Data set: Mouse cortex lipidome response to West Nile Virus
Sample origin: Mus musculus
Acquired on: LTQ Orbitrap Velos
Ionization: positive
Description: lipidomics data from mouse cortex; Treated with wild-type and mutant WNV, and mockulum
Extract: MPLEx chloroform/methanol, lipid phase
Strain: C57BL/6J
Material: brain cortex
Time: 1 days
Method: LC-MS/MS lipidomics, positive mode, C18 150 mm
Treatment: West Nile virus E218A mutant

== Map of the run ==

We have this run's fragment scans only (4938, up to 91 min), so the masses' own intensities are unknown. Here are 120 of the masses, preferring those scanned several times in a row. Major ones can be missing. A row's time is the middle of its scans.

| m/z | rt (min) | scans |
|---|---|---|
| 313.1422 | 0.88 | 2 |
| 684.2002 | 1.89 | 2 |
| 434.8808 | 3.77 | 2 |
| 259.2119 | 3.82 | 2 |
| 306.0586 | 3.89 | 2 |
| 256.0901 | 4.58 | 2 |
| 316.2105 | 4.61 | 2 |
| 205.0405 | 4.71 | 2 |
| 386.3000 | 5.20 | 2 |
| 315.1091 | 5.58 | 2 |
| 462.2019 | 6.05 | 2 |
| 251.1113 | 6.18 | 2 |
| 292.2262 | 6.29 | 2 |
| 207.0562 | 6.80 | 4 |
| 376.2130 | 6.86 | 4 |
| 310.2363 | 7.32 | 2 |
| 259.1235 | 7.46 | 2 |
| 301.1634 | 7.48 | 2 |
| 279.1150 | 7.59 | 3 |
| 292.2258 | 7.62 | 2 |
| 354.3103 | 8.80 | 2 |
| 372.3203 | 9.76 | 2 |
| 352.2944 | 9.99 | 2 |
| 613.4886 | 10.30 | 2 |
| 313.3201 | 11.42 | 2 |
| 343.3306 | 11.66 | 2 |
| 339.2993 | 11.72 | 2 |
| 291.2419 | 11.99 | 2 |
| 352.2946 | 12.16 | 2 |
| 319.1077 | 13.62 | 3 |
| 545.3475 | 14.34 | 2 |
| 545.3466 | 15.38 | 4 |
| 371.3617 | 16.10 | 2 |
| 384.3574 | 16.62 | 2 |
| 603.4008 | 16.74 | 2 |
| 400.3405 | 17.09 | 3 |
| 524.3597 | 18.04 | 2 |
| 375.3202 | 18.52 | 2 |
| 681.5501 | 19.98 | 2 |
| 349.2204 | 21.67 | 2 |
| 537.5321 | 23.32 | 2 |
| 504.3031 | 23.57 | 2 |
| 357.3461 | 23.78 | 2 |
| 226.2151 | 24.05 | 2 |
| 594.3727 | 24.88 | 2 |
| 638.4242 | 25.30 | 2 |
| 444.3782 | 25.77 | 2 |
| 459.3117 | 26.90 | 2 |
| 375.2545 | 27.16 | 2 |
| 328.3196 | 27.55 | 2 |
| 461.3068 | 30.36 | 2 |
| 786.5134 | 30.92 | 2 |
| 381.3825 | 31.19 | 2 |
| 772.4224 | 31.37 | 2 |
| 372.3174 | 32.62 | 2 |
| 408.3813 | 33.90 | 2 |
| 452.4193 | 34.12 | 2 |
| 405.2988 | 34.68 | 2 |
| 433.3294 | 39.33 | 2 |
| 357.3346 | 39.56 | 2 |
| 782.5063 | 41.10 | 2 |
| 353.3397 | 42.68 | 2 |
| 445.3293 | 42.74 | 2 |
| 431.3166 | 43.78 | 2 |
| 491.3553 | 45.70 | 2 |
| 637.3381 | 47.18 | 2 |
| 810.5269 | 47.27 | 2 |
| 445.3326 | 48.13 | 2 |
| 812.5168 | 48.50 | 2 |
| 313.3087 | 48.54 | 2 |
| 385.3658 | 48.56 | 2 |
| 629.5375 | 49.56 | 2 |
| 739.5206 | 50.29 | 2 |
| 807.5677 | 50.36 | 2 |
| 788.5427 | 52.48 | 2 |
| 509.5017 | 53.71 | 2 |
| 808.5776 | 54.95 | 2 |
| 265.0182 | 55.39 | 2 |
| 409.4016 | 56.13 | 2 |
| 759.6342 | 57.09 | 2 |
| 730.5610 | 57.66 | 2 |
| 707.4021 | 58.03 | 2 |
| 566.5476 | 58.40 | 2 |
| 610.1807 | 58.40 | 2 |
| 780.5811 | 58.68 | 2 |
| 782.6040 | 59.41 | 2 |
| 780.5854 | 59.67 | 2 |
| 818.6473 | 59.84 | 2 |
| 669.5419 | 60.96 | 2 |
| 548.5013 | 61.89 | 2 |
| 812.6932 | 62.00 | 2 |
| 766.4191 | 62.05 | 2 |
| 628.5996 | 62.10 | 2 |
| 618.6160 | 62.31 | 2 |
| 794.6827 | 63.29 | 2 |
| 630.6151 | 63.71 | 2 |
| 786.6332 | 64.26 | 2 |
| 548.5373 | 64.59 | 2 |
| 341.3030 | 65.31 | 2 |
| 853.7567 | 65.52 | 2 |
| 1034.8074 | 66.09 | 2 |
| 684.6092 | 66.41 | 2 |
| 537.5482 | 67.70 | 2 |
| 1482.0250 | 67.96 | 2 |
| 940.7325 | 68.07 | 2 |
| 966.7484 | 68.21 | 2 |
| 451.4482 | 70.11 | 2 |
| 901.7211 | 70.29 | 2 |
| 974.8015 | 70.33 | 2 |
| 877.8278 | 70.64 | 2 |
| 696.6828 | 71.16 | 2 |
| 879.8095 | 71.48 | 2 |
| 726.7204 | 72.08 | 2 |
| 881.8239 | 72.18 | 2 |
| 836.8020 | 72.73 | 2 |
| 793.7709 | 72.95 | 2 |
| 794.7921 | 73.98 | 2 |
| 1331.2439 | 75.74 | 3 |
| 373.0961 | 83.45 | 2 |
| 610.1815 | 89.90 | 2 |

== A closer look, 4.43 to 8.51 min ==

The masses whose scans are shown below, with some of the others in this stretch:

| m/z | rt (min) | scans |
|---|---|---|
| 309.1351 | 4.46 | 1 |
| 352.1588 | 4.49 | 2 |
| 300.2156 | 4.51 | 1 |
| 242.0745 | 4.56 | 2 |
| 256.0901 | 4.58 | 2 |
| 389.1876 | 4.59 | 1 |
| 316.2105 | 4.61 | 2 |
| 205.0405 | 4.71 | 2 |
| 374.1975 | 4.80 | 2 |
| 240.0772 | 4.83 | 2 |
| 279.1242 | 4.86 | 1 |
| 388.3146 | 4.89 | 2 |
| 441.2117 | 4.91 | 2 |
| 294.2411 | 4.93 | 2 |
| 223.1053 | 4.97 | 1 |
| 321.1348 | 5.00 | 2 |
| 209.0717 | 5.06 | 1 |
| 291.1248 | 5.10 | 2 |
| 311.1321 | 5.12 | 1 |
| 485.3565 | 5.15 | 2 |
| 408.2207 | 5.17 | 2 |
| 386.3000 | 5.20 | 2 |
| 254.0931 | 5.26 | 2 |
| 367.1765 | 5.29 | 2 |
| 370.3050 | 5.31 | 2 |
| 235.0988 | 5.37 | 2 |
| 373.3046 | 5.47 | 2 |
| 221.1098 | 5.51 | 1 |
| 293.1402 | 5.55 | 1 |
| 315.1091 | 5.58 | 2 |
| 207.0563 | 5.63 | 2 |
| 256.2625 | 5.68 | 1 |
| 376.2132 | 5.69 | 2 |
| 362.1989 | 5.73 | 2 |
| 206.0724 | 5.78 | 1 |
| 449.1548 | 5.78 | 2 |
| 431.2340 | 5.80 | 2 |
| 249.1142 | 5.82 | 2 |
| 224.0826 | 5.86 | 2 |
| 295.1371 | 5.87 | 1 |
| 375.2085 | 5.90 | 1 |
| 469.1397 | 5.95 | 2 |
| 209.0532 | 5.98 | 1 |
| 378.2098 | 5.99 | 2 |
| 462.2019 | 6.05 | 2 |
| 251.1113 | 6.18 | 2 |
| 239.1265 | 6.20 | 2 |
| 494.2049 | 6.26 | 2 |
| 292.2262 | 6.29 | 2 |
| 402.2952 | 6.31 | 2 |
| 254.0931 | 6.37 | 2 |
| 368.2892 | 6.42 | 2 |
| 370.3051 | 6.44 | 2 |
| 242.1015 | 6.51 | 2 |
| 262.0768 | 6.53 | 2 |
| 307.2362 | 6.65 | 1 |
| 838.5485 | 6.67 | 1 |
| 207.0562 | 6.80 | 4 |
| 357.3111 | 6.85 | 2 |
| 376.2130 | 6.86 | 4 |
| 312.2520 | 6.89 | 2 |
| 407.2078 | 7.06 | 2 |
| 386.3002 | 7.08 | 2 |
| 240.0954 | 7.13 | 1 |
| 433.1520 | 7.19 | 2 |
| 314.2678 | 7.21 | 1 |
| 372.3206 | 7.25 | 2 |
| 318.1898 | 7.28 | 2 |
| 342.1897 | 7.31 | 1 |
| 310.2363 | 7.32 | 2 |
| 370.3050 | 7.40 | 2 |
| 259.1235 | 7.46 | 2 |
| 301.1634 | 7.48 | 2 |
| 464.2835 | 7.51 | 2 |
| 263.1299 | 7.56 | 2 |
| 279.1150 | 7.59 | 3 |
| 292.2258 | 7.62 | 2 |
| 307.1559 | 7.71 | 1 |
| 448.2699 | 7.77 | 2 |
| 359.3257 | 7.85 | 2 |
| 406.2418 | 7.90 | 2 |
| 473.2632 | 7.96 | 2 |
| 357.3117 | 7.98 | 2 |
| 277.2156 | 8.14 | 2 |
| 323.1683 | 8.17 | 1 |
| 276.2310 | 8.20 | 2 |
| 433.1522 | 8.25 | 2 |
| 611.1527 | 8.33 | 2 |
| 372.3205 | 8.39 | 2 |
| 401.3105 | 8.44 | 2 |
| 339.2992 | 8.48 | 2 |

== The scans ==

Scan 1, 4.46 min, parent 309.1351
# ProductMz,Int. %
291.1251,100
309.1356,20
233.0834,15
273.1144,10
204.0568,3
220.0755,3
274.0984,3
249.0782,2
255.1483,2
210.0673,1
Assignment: Likely formula C16H21ClN2O2 ([M+H]+, ion C16H22ClN2O2+). (p = 0.90).
Fragment ions: 309.1356 C16H22ClN2O2+ (precursor); 291.1251 C16H20ClN2O+ (H2O lost); 273.1144 C16H18ClN2+ (2 H2O lost); 233.0834 C13H14ClN2+ (C3H8O2 lost)

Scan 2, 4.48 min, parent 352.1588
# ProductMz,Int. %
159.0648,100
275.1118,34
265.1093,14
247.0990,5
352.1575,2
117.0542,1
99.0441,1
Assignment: Likely formula C14H22O9 ([M+NH4]+, ion C14H26NO9+). (p = 0.98).
Fragment ions: 352.1575 C14H26NO9+ (precursor); 275.1118 C12H19O7+ (C2H7NO2 lost); 159.0648 C7H11O4+
Chance of each structure for C14H22O9 [M+NH4]+: [2-acetyloxy-3-(2,3-diacetyloxypropoxy)propyl] acetate, CC(=O)OCC(COCC(COC(C)=O)OC(C)=O)OC(C)=O (45%); CC(=O)OCC(COC(C)=O)OC(COC(C)=O)COC(C)=O (13%); CC(=O)OCC(COC(C)=O)OCC(COC(C)=O)OC(C)=O (9%); none of these (33%)

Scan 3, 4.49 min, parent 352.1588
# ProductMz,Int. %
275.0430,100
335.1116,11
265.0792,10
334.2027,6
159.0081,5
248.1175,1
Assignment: Composition C14H26NO9+; not identified further. A better scan would help confirm this. Much of the strong signal is not assigned to this ion.

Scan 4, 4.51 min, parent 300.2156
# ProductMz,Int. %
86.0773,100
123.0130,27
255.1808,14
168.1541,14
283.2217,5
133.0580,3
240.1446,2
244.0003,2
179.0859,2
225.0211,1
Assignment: Best ion formula, uncertain: C16H30NO4+. A better scan would help confirm this. Much of the strong signal is not assigned to this ion.

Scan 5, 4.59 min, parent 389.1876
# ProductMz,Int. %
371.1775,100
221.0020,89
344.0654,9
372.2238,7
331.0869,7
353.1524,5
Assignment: Precursor loses H2O to 371.1775. Tentative formulas, best first: C21H29N2O3S+, score 0.51. If right, neutral C21H28N2O3S, [M+H]+. Under C21H29N2O3S+: fragments: 371.1775 C21H27N2O2S+, 221.0020 C9H5N2O3S+. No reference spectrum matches.

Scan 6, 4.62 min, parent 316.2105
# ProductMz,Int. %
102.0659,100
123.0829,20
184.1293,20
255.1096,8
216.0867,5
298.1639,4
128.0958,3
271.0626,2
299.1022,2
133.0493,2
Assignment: Best ion formula, uncertain: C16H30NO5+. A better scan would help confirm this. Much of the strong signal is not assigned to this ion.

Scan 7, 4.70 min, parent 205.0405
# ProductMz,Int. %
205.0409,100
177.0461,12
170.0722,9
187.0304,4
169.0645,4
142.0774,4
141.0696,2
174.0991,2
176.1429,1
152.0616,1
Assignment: Composition C12H10ClO+; not identified further. (p = 0.99).
Fragment ions: 205.0409 C12H10ClO+ (precursor); 187.0304 C12H8Cl+ (H2O lost); 177.0461 C11H10Cl+ (CO lost); 170.0722 C12H10O+•; 169.0645 C12H9O+ (HCl lost); 142.0774 C11H10+•; 141.0696 C11H9+ (CHClO lost)
Chance of each structure for C12H9ClO [M+H]+: Clc1ccccc1C=Cc1ccco1 (in silico) (6%); 2-[(E)-2-(4-chlorophenyl)ethenyl]furan, Clc1ccc(C=Cc2ccco2)cc1 (5%); none of these (89%)

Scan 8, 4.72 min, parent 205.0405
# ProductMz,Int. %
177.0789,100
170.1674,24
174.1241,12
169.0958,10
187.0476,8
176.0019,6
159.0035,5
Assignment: Composition C12H10ClO+; not identified further. A better scan would help confirm this. Much of the strong signal is not assigned to this ion.

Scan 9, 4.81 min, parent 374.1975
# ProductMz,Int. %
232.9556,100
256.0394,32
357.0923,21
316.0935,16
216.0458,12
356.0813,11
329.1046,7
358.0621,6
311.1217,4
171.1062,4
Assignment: Best ion formula, uncertain: C21H29ClN3O+. A better scan would help confirm this. Much of the strong signal is not assigned to this ion.

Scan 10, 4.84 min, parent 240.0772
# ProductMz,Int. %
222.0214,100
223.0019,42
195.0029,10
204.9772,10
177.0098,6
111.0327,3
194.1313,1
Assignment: Composition C12H15ClNO2+; not identified further. A better scan would help confirm this. Much of the strong signal is not assigned to this ion.

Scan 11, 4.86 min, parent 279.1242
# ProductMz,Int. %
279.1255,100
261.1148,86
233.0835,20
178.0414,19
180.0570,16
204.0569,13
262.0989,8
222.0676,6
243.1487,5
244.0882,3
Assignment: Likely formula C15H19ClN2O ([M+H]+, ion C15H20ClN2O+). (p = 0.92).
Fragment ions: 279.1255 C15H20ClN2O+ (precursor); 262.0989 C15H17ClNO+ (NH3 lost); 261.1148 C15H18ClN2+ (H2O lost); 243.1487 C15H19N2O+ (HCl lost); 233.0835 C13H14ClN2+ (C2H6O lost); 222.0676 C12H13ClNO+ (C3H7N lost); 204.0569 C12H11ClN+ (C3H9NO lost); 180.0570 C10H11ClN+ (C5H9NO lost); 178.0414 C10H9ClN+

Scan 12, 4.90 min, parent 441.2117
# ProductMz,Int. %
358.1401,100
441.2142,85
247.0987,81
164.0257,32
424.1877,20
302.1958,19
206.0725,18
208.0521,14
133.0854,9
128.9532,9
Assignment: Best ion formula, uncertain: C23H29N4O5+. A better scan would help confirm this. (p = 0.71).
Fragment ions: 441.2142 C23H29N4O5+ (precursor); 424.1877 C23H26N3O5+ (NH3 lost); 358.1401 C18H20N3O5+ (C5H9N lost); 247.0987 C17H13NO+•; 208.0521 C14H8O2+•; 206.0725 C15H10O+•

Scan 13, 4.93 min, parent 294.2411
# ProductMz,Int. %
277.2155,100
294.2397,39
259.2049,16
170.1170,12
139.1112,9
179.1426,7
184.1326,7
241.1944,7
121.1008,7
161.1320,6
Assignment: Composition C18H32NO2+; not identified further. (p = 1.00).
Fragment ions: 294.2397 C18H32NO2+ (precursor); 277.2155 C18H29O2+ (NH3 lost); 259.2049 C18H27O+ (H2O + NH3 lost); 241.1944 C18H25+ (2 H2O + NH3 lost); 184.1326 C10H18NO2+; 179.1426 C12H19O+; 170.1170 C9H16NO2+; 161.1320 C12H17+; 139.1112 C9H15O+; 121.1008 C9H13+

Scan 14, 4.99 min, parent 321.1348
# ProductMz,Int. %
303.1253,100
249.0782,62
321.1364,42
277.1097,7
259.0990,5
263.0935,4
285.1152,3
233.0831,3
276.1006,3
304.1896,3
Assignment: Best ion formula, uncertain: C17H22ClN2O2+. (p = 0.53).
Fragment ions: 321.1364 C17H22ClN2O2+ (precursor); 303.1253 C17H20ClN2O+ (H2O lost); 277.1097 C15H18ClN2O+ (C2H4O lost); 259.0990 C15H16ClN2+ (C2H6O2 lost); 249.0782 C13H14ClN2O+ (C4H8O lost)

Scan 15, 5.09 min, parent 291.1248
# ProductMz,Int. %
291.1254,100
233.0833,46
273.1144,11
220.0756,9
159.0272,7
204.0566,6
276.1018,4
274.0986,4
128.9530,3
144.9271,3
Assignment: Best ion formula, uncertain: C16H20ClN2O+. This ion alone may not settle the call. (p = 0.73).
Fragment ions: 291.1254 C16H20ClN2O+ (precursor); 274.0986 C16H17ClNO+ (NH3 lost); 273.1144 C16H18ClN2+ (H2O lost); 233.0833 C13H14ClN2+ (C3H6O lost); 220.0756 C12H13ClN2+•; 204.0566 C12H11ClN+ (C4H9NO lost)

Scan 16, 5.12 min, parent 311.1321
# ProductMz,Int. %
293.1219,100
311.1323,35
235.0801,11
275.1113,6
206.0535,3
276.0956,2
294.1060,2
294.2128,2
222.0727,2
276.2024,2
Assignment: Precursor loses H2O to 293.1219. Tentative formulas, best first: C11H20N4NaO5+, score 0.17. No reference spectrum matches.

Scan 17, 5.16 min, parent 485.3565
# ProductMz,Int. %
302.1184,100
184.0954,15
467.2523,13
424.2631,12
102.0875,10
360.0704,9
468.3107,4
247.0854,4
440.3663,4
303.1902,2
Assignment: Composition C26H49N2O6+; not identified further. A better scan would help confirm this. Much of the strong signal is not assigned to this ion.

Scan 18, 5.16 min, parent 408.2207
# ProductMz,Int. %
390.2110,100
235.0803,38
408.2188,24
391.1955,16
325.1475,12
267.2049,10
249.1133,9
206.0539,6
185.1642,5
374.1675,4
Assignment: Precursor loses NH3 to 391.1955, H2O to 390.2110. No confident formula. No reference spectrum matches.

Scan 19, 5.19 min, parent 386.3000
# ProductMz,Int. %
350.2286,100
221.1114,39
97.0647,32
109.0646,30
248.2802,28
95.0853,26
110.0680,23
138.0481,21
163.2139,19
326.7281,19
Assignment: Fragments with one fitting formula: 109.0646 C7H9O+, 97.0647 C6H9O+, 95.0853 C7H11+. No confident formula. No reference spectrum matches.

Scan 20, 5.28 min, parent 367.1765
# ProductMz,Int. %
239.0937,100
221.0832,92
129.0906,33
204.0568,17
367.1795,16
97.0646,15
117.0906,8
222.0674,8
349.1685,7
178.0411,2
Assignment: Fragments with one fitting formula: 97.0646 C6H9O+. Tentative formulas, best first: C18H28N2O4P+, score 0.22; C19H28ClN2O3+, score 0.09. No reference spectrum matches.

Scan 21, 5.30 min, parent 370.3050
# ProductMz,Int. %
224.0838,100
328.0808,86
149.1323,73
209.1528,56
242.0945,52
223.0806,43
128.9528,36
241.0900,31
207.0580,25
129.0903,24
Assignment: Fragments with one fitting formula: 149.1323 C11H17+. No confident formula. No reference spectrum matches.

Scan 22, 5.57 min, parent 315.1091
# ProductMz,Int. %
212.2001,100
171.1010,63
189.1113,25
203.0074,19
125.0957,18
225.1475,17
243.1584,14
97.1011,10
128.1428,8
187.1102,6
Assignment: Fragments with one fitting formula: 128.1428 C8H18N+, 97.1011 C7H13+. No confident formula. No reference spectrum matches.

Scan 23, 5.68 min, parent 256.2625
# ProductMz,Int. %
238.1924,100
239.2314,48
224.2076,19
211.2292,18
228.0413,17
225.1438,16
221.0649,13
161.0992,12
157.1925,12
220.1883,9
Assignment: Best ion formula, uncertain: C16H34NO+. Much of the strong signal is not assigned to this ion.

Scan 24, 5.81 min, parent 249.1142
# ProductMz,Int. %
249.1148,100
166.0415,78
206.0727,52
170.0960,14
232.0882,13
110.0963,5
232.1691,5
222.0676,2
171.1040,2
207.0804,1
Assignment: Composition C14H18ClN2+; not identified further. (p = 0.97).
Fragment ions: 249.1148 C14H18ClN2+ (precursor); 232.0882 C14H15ClN+ (NH3 lost); 206.0727 C12H13ClN+ (C2H5N lost); 170.0960 C12H12N+ (C2H6ClN lost); 166.0415 C9H9ClN+ (C5H9N lost); 110.0963 C7H12N+

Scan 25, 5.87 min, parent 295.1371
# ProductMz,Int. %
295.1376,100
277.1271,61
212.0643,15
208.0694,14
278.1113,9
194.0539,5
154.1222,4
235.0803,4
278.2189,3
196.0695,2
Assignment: Precursor loses NH3 to 278.1113, H2O to 277.1271. Tentative formulas, best first: C11H20N4NaO4+, score 0.28. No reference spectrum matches.

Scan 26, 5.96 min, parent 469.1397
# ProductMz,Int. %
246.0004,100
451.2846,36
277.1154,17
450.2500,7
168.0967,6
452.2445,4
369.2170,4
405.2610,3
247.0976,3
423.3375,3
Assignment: [2M+Na]+ of C12H14ClNO: Norketamine, NC1(c2ccccc2Cl)CCCCC1=O. (p = 0.92). Likely class: Benzene and substituted derivatives. This ion alone may not settle the call.
Fragment ions: 246.0004 C14H8Cl2+•

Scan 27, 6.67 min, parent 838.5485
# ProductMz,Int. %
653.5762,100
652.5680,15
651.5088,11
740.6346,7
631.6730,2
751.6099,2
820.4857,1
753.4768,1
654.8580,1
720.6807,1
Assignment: Best ion formula, uncertain: C46H79NO10P+. What was isolated is the M+2 isotope of that ion. (p = 0.59)

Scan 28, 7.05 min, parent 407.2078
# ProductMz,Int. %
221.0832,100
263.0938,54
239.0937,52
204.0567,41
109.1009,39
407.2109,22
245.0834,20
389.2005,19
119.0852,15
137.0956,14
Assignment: Fragments with one fitting formula: 119.0852 C9H11+, 109.1009 C8H13+. Tentative formulas, best first: C23H27N4O3+, score 0.19; C21H32N2O4P+, score 0.14. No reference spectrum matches.

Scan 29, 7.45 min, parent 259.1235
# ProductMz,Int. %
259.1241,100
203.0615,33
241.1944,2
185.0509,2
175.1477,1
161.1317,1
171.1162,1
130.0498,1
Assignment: Precursor loses C4H8 to 203.0615. Tentative formulas, best first: C17H20Cl+, score 0.85. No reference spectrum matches.

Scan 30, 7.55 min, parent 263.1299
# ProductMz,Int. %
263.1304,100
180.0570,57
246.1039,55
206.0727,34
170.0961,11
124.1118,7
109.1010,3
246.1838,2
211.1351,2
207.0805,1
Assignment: Best ion formula, uncertain: C15H20ClN2+. (p = 0.62).
Fragment ions: 263.1304 C15H20ClN2+ (precursor); 246.1039 C15H17ClN+ (NH3 lost); 206.0727 C12H13ClN+ (C3H7N lost); 180.0570 C10H11ClN+ (C5H9N lost); 170.0961 C12H12N+ (C3H8ClN lost); 124.1118 C8H14N+; 109.1010 C8H13+

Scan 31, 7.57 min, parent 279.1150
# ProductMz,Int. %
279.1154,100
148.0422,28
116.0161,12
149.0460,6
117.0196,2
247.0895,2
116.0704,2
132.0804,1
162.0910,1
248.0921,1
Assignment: Level 4: C14H18N2O2S | [M+H]+.
Fragment ions: 279.1154 C14H19N2O2S+ (precursor); 247.0895 C13H15N2OS+ (CH4O lost); 148.0422 C5H10NO2S+; 132.0804 C9H10N+; 116.0704 C5H10NO2+; 116.0161 C4H6NOS+

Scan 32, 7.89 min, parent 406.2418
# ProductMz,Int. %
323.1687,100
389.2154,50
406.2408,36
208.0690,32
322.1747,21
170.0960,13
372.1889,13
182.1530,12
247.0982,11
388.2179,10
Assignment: Precursor loses NH3 to 389.2154. Fragments with one fitting formula: 170.0960 C12H12N+. No confident formula. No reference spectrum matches.

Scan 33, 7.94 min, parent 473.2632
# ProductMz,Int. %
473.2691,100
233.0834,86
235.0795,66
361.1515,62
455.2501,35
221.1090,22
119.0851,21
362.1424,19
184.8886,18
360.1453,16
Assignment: Fragments with one fitting formula: 119.0851 C9H11+. No confident formula. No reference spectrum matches.

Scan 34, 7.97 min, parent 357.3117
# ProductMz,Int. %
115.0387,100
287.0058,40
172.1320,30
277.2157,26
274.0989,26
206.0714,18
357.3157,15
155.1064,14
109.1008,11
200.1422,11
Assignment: Fragments with one fitting formula: 155.1064 C9H15O2+, 115.0387 C5H7O3+, 109.1008 C8H13+. No confident formula. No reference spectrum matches.

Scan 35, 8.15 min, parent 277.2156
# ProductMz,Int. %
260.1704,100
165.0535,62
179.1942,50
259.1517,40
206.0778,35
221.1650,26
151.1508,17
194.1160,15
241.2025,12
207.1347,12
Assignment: Best ion formula, uncertain: C18H29O2+. A better scan would help confirm this. Much of the strong signal is not assigned to this ion.

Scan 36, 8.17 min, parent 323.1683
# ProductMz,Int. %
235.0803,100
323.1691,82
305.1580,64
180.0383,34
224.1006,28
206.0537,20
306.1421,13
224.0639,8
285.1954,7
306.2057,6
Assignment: Precursor loses NH3 to 306.1421, H2O to 305.1580. Tentative formulas, best first: C13H24N4NaO4+, score 0.38. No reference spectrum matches.

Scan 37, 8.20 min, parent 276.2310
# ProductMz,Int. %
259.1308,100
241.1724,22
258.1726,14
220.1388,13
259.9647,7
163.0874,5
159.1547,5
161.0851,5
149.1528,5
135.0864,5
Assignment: Composition C18H30NO+; not identified further. A better scan would help confirm this. Much of the strong signal is not assigned to this ion.

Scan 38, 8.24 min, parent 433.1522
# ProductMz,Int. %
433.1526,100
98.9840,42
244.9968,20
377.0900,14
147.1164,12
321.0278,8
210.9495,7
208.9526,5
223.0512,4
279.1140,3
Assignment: Precursor loses C4H8 to 377.0900. Fragments with one fitting formula: 147.1164 C11H15+. No confident formula. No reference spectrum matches.

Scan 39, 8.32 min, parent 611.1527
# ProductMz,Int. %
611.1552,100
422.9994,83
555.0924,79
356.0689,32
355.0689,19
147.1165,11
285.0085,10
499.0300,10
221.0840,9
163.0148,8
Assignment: Precursor loses C4H8 to 555.0924. Fragments with one fitting formula: 147.1165 C11H15+. No confident formula. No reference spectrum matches.

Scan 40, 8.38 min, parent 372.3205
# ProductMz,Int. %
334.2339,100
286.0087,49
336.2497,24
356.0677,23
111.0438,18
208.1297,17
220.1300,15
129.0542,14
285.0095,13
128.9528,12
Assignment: Fragments with one fitting formula: 111.0438 C6H7O2+. No confident formula. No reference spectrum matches.

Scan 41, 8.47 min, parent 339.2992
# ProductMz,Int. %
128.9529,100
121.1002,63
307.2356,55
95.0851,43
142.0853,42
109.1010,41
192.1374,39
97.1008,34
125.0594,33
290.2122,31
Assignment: Best ion formula, uncertain: C20H39N2O2+. A better scan would help confirm this.

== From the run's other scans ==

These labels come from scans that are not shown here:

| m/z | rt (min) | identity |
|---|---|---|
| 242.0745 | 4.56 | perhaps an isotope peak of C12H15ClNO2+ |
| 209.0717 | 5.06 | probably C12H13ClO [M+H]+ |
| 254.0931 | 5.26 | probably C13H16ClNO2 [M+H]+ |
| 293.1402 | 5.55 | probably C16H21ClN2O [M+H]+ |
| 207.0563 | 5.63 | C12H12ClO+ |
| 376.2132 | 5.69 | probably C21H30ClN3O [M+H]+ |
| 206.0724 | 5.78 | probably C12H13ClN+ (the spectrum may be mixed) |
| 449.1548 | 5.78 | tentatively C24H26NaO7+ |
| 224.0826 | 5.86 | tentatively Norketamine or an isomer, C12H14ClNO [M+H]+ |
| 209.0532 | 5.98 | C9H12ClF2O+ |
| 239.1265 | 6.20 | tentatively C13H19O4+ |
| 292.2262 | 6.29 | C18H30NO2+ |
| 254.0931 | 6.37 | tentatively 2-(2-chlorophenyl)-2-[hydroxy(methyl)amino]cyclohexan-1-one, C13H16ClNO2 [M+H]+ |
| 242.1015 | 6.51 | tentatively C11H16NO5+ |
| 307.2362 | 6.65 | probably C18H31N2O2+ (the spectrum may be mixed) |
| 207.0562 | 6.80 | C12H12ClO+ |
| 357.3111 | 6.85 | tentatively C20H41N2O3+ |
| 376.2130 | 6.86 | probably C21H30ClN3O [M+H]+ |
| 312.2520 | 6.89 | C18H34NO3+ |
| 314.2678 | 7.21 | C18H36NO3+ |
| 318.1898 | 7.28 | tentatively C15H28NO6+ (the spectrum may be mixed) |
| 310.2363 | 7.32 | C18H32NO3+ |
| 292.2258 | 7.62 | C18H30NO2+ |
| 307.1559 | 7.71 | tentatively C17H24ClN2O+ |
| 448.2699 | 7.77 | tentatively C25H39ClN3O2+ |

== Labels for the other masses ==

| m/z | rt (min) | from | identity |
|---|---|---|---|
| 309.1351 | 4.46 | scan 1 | probably C16H21ClN2O2 [M+H]+ |
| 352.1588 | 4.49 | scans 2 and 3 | probably C14H22O9 [M+NH4]+ |
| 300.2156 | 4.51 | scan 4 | tentatively C16H30NO4+ (the spectrum may be mixed) |
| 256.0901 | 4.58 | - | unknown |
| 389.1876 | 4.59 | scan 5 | unknown |
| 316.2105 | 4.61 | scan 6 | tentatively C16H30NO5+ (the spectrum may be mixed) |
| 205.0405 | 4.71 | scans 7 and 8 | C12H10ClO+ |
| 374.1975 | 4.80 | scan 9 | tentatively C21H29ClN3O+ (the spectrum may be mixed) |
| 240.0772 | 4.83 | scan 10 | probably C12H15ClNO2+ (the spectrum may be mixed) |
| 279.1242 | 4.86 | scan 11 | probably C15H19ClN2O [M+H]+ |
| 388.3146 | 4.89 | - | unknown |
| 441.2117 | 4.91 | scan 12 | tentatively C23H29N4O5+ |
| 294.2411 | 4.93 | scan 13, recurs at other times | C18H32NO2+ (perhaps background, or a peak's tail) |
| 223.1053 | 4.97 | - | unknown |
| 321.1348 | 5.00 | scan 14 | tentatively C17H22ClN2O2+ |
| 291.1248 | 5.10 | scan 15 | tentatively C16H20ClN2O+ |
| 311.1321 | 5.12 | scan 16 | unknown |
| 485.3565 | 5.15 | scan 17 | probably C26H49N2O6+ (the spectrum may be mixed) |
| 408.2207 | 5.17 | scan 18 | unknown |
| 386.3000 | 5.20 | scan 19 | unknown |
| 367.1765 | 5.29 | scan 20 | unknown |
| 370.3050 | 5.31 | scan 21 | unknown |
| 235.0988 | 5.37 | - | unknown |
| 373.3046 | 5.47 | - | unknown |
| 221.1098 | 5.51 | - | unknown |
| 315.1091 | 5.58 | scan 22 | unknown |
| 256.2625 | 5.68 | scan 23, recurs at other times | tentatively C16H34NO+ (the spectrum may be mixed) (perhaps background, or a peak's tail) |
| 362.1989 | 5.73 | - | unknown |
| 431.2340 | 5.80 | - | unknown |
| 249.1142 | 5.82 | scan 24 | C14H18ClN2+ |
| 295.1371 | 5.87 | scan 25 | unknown |
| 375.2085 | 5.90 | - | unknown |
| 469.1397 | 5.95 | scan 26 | likely Norketamine, C12H14ClNO [2M+Na]+ |
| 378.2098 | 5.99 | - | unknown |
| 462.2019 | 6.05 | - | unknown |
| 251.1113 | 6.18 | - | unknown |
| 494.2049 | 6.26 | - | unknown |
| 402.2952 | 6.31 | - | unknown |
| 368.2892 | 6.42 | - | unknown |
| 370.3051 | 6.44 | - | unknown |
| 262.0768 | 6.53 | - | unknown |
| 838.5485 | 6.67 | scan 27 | perhaps an isotope peak of C46H79NO10P+ |
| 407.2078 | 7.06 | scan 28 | unknown |
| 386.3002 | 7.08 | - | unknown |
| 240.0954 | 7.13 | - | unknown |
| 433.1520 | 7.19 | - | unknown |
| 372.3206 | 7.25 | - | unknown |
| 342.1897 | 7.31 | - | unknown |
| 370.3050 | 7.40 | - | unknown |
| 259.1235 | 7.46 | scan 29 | unknown |
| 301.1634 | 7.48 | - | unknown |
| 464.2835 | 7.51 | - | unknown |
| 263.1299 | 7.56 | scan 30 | tentatively C15H20ClN2+ |
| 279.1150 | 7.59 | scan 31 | probably C14H18N2O2S [M+H]+ |
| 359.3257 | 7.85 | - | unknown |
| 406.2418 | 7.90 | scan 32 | unknown |
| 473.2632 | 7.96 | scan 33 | unknown |
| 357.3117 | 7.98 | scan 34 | unknown |
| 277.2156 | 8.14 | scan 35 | tentatively C18H29O2+ (the spectrum may be mixed) |
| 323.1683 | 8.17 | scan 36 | unknown |
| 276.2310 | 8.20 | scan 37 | probably C18H30NO+ (the spectrum may be mixed) |
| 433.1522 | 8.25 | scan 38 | unknown |
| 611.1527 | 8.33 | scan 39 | unknown |
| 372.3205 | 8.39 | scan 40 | unknown |
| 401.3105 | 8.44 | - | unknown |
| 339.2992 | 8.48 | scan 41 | tentatively C20H39N2O2+ |